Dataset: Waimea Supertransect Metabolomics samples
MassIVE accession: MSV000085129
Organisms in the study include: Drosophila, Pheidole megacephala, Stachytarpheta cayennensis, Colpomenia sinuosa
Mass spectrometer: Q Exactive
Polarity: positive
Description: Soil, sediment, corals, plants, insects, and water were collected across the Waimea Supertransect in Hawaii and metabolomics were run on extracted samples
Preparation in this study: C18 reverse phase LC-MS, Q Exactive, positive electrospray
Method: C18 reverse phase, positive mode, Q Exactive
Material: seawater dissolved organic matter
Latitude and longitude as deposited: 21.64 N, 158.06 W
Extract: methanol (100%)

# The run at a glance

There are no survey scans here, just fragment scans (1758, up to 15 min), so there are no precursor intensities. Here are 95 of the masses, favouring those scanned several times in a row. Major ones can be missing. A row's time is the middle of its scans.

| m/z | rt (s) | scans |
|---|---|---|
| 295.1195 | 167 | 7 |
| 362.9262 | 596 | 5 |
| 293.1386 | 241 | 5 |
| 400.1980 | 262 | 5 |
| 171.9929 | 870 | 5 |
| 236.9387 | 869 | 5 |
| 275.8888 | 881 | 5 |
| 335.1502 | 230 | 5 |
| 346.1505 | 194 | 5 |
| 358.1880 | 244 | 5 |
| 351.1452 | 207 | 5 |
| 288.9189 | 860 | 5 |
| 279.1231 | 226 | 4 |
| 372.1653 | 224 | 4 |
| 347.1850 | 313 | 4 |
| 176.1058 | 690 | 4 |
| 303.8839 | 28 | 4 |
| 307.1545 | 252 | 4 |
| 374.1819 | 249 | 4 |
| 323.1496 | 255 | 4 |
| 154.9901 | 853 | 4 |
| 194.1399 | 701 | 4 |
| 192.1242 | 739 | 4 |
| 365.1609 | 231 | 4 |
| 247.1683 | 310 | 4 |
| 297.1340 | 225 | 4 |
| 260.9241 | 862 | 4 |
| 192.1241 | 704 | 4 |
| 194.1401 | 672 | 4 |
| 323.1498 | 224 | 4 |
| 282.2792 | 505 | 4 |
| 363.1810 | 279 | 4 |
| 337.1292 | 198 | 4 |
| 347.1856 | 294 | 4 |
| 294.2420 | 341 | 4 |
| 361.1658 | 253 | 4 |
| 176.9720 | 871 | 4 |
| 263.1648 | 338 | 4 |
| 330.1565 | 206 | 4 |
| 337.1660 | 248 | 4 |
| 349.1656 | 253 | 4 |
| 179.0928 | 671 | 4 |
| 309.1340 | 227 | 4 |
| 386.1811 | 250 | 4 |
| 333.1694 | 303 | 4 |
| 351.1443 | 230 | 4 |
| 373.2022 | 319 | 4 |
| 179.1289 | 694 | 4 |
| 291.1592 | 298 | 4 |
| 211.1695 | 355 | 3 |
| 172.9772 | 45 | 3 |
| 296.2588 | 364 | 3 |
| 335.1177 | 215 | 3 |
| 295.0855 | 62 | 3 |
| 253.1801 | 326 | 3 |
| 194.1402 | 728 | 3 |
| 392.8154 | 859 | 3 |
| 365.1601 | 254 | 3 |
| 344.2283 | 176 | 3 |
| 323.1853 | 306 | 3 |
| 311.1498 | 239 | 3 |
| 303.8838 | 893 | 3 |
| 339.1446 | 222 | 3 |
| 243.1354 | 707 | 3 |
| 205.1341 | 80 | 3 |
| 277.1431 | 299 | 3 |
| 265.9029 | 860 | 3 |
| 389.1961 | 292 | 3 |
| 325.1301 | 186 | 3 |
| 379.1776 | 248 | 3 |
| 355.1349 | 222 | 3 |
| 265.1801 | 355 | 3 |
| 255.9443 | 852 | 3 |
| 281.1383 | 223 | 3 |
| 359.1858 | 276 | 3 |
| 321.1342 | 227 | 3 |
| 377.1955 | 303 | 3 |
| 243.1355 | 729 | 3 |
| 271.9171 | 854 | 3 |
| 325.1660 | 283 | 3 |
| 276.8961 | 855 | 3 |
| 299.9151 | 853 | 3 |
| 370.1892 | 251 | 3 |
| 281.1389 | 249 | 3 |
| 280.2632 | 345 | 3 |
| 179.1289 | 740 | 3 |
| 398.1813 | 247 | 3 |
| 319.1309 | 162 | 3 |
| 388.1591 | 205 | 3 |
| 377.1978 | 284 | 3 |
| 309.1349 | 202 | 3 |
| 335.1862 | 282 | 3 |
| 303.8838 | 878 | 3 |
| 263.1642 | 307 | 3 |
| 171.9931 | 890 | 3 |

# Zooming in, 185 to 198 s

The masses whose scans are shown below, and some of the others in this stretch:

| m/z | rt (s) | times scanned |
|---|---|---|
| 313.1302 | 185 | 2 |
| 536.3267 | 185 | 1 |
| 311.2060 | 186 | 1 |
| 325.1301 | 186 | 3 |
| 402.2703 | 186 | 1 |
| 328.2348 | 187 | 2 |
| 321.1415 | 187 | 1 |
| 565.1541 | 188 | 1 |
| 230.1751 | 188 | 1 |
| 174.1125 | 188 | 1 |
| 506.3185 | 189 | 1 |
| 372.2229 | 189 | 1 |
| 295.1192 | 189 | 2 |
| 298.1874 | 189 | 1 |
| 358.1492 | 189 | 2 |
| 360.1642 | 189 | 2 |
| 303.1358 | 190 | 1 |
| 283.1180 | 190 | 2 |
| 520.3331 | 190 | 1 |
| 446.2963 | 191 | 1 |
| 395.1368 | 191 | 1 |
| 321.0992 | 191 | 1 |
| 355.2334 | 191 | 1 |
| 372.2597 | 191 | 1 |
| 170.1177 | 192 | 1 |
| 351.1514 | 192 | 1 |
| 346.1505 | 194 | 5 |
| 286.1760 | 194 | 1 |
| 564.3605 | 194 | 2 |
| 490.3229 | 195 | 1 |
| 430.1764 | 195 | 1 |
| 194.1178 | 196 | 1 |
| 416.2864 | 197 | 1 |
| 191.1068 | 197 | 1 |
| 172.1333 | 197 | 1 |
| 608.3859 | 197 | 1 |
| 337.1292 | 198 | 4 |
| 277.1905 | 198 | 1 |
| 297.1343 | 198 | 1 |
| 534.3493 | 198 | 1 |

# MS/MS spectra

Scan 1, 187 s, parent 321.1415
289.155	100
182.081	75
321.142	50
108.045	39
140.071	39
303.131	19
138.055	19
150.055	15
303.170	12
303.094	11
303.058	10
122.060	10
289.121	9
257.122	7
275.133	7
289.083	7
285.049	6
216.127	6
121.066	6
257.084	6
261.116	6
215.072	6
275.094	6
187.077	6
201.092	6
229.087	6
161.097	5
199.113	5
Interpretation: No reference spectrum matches. Formula: undetermined. Neutral losses: H2O to 303.131. Small ions: 121.066 C8H9O+, 108.045 C6H6NO+.

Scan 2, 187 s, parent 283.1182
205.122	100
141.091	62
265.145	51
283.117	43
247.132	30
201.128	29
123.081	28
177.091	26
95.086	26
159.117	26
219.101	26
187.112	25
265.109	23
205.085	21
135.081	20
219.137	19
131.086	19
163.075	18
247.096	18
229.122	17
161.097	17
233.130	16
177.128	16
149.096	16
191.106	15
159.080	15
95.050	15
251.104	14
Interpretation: Probably not a sample metabolite as such: calcium adduct ion, CaC11H24O4Na+. Confidence 0.55.

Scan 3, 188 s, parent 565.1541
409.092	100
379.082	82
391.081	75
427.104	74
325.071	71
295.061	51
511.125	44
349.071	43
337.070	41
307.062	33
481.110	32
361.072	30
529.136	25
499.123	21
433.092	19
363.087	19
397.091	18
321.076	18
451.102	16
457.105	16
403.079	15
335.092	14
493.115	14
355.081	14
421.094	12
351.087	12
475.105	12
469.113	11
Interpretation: Ion formula C26H29O14+; adduct and structure open. Confidence 1.00. Likely class: Flavonoids.
Annotated peaks:
295.061 C17H11O5+
307.062 C18H11O5+
321.076 C19H13O5+
325.071 C18H13O6+
335.092 C20H15O5+
337.070 C19H13O6+
351.087 C20H15O6+
355.081 C19H15O7+
421.094 C23H17O8+
427.104 C22H19O9+
433.092 C24H17O8+
451.102 C24H19O9+
469.113 C24H21O10+
475.105 C26H19O9+
493.115 C26H21O10+
511.125 C26H23O11+
529.136 C26H25O12+

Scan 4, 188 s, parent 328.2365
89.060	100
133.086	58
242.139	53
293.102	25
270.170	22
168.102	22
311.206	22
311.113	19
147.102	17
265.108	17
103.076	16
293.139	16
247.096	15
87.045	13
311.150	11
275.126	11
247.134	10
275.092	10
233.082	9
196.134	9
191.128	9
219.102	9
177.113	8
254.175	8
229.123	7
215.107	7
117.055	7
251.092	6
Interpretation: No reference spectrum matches. Formula: undetermined. Small ions: 117.055 C5H9O3+, 103.076 C5H11O2+, 89.060 C4H9O2+, 87.045 C4H7O2+. Possible markers: 89.060 (polyethylene glycol unit).

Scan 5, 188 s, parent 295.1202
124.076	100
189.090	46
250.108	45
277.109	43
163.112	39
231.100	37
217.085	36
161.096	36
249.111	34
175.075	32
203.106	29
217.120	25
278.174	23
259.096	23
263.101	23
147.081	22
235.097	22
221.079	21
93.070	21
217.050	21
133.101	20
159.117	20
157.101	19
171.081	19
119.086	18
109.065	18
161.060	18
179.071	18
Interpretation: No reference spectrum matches. Formula: undetermined. Small ions: 157.101 C12H13+, 133.101 C10H13+, 124.076 C7H10NO+, 119.086 C9H11+, 109.065 C7H9O+, 93.070 C7H9+.

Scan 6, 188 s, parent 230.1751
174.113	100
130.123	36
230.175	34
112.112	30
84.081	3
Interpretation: [M+H]+ of C12H23NO3, probably Icaridin, CCC(C)OC(=O)N1CCCCC1CCO. Confidence 0.81. Likely class: Piperidines.
Candidates for C12H23NO3 [M+H]+, with the chance of each:
0.81 Icaridin, CCC(C)OC(=O)N1CCCCC1CCO
0.19 other
Annotated peaks:
112.112 C7H14N+
130.123 C7H16NO+ (piece *N1CCCCC1CCO)
174.113 C8H16NO3+ (piece *OC(=O)N1CCCCC1CCO)
230.175 precursor

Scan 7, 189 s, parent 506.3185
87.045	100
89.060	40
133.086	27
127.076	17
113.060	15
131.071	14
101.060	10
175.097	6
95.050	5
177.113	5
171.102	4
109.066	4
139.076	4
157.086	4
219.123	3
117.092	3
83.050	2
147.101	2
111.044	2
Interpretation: Tentative composition C21H48NO12+. Confidence 0.69. Likely class: Organooxygen compounds.
Candidates for C21H44O12 [M+NH4]+, with the chance of each:
0.10 OCCOCCOCC(COCCOCCO)(COCCOCCO)COCCOCCO
0.05 COC(O)COCCOCCOCCOCCOCCOCCOCCOCCOCCO
0.85 other
Annotated peaks:
87.045 C4H7O2+
89.060 C4H9O2+
95.050 C6H7O+
101.060 C5H9O2+
113.060 C6H9O2+
127.076 C7H11O2+
131.071 C6H11O3+
133.086 C6H13O3+
175.097 C8H15O4+
177.113 C8H17O4+

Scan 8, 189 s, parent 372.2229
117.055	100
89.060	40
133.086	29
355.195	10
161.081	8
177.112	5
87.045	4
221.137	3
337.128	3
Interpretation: [M+NH4]+ of C15H30O9, probably COC(=O)COCCOCCOCCOCCOCCOCCO. Confidence 0.73. Likely class: Carboxylic acids and derivatives.
Candidates for C15H30O9 [M+NH4]+, with the chance of each:
0.73 COC(=O)COCCOCCOCCOCCOCCOCCO
0.05 O=C(O)CCOCCOCCOCCOCCOCCOCCO
0.22 other
Annotated peaks:
89.060 C4H9O2+ (piece *CCOCCO)
117.055 C5H9O3+
133.086 C6H13O3+ (piece *CCOCCOCCO)
161.081 C7H13O4+
177.112 C8H17O4+ (piece *CCOCCOCCOCCO)

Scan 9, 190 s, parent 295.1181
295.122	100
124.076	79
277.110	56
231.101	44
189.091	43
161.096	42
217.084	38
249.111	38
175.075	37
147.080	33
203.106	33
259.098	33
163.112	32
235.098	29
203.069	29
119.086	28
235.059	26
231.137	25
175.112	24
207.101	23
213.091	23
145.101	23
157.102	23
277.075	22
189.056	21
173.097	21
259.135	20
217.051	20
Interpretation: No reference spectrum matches. Formula candidates: C16H15N4O2+ 0.57. If right, neutral C16H14N4O2, [M+H]+. If C16H15N4O2+: peaks explained: 277.110 C16H13N4O+, 259.098 C16H11N4+, 235.098 C14H11N4+, 213.091 C14H13O2+, 189.091 C12H13O2+, 175.075 C11H11O2+, 173.097 C12H13O+, 157.102 C12H13+, 147.080 C10H11O+, 124.076 C7H10NO+, 119.086 C9H11+. Neutral losses: H2O to 277.110, 2 H2O to 259.098, C2H4O2 to 235.098.

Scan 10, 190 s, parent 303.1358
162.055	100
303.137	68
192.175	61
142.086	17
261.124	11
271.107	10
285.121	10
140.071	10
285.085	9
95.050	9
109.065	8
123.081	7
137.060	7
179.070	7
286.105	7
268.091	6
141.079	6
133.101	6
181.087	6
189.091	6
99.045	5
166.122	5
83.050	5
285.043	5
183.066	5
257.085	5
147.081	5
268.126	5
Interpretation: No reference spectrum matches. Formula: undetermined. Small ions: 133.101 C10H13+, 109.065 C7H9O+, 99.045 C5H7O2+, 95.050 C6H7O+, 83.050 C5H7O+.

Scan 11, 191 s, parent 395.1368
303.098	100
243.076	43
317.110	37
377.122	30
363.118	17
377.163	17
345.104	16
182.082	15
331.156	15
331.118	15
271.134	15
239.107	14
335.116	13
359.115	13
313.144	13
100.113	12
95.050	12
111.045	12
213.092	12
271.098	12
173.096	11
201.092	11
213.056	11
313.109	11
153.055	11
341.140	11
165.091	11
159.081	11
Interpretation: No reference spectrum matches. Formula: undetermined. Neutral losses: C2H4O2 to 335.116. Small ions: 111.045 C6H7O2+, 100.113 C6H14N+, 95.050 C6H7O+.

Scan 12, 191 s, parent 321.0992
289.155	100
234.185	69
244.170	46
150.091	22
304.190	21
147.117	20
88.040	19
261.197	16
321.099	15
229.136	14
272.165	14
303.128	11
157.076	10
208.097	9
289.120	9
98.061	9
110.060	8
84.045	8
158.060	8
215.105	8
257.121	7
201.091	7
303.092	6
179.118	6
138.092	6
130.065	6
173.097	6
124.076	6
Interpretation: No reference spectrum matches. Formula: undetermined. Small ions: 157.076 C10H9N2+, 147.117 C11H15+, 130.065 C9H8N+, 110.060 C6H8NO+, 98.061 C5H8NO+, 88.040 C3H6NO2+, 84.045 C4H6NO+.

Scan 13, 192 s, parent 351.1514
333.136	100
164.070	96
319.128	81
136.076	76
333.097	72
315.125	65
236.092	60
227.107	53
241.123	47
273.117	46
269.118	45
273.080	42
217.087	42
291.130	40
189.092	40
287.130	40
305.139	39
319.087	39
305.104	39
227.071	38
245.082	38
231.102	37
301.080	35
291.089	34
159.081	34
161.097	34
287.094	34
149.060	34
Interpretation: Reads as metal adduct ion. Confidence 0.50.

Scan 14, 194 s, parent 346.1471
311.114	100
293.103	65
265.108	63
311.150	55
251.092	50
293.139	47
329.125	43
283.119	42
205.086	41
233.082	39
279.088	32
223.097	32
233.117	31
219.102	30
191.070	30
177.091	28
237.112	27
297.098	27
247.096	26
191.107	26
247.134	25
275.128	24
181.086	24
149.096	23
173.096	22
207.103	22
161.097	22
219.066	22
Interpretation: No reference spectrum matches. Formula: undetermined.

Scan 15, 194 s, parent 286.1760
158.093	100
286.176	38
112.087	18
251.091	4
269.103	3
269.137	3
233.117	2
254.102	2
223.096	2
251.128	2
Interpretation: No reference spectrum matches. Formula candidates: C13H24N3O4+ 0.32. Small ions: 158.093 C6H12N3O2+, 112.087 C5H10N3+.

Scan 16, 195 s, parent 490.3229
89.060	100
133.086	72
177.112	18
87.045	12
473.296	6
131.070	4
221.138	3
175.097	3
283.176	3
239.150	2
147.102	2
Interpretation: [M+NH4]+ of C21H44O11, probably COCCOCCOCCOCCOCCOCCOCCOCCOCCOCCO. Confidence 0.72.
Candidates for C21H44O11 [M+NH4]+, with the chance of each:
0.72 COCCOCCOCCOCCOCCOCCOCCOCCOCCOCCO
0.28 other
Annotated peaks:
87.045 C4H7O2+
89.060 C4H9O2+
131.070 C6H11O3+
133.086 C6H13O3+
177.112 C8H17O4+
473.296 C21H45O11+

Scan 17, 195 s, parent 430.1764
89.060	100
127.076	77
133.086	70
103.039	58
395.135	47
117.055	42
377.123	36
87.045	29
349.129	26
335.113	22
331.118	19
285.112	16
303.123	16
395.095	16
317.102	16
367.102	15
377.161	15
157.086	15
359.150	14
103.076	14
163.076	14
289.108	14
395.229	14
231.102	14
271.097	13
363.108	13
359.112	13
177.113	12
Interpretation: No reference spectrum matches. Formula: undetermined. Small ions: 117.055 C5H9O3+, 103.076 C5H11O2+, 103.039 C4H7O3+, 89.060 C4H9O2+, 87.045 C4H7O2+. Possible markers: 89.060 (polyethylene glycol unit).

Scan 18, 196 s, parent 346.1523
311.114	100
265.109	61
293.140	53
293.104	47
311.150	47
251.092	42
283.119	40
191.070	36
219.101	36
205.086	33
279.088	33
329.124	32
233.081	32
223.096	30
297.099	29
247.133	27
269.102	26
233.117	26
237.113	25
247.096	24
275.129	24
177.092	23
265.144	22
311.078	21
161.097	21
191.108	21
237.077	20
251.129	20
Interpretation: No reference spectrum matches. Formula: undetermined.

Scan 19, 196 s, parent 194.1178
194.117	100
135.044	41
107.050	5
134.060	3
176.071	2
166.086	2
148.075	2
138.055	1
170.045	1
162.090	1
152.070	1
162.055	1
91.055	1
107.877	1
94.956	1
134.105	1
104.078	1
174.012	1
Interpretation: Ion formula C11H16NO2+; adduct and structure open. This scan alone may not settle the call. Confidence 0.98.
Annotated peaks:
107.050 C7H7O+
134.060 C8H8NO+
135.044 C8H7O2+
166.086 C9H12NO2+
194.117 precursor

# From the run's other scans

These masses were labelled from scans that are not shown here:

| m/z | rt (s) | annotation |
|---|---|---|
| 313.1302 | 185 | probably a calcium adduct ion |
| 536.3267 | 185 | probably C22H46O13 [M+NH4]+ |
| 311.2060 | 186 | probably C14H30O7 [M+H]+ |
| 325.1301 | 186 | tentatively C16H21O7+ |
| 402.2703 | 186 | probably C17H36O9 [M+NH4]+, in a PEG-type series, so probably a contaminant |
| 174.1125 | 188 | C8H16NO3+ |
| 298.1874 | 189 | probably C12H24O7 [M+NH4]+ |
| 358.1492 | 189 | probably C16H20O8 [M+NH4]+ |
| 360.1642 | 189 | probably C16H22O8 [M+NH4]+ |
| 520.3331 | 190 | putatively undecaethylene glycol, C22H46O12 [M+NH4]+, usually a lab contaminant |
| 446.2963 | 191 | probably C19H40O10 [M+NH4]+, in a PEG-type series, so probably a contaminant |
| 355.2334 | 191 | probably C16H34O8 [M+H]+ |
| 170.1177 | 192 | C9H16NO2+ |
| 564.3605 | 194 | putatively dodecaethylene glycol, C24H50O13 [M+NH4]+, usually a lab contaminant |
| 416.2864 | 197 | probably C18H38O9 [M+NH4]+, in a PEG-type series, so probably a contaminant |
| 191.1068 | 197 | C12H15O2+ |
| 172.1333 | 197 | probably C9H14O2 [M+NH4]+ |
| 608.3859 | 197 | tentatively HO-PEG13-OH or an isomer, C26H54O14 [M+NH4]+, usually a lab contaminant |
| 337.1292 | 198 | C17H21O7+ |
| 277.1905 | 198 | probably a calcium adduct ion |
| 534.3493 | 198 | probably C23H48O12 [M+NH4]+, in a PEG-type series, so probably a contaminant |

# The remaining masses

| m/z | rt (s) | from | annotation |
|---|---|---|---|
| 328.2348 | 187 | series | likely a PEG-type polymer or detergent, in a series 44.026 Da apart in neutral mass |
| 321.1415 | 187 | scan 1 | not assigned |
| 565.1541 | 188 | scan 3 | C26H29O14+ |
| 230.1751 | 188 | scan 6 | likely Icaridin, C12H23NO3 [M+H]+ |
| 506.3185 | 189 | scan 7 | tentatively C21H48NO12+ |
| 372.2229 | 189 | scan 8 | likely COC(=O)COCCOCCOCCOCCOCCOCCO, C15H30O9 [M+NH4]+, usually a lab contaminant |
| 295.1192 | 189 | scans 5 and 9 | not assigned |
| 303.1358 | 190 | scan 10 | not assigned |
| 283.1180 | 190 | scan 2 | probably a calcium adduct ion |
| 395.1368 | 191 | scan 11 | not assigned |
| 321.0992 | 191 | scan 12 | not assigned |
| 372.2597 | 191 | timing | probably [M+NH4]+ of the molecule that gives 355.2334 (C16H34O8) |
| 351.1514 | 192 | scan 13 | probably a metal adduct ion |
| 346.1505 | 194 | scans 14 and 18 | not assigned |
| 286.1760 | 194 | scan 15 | not assigned |
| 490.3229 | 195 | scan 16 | likely COCCOCCOCCOCCOCCOCCOCCOCCOCCOCCO, C21H44O11 [M+NH4]+, usually a lab contaminant |
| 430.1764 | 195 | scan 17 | not assigned |
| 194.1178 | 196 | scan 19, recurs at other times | probably C11H16NO2+ (perhaps background, or a peak's tail) |
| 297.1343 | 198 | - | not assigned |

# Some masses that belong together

- At 191 s, 2 masses probably come from one molecule, C16H34O8: 355.2334 [M+H]+ and 372.2597 [M+NH4]+.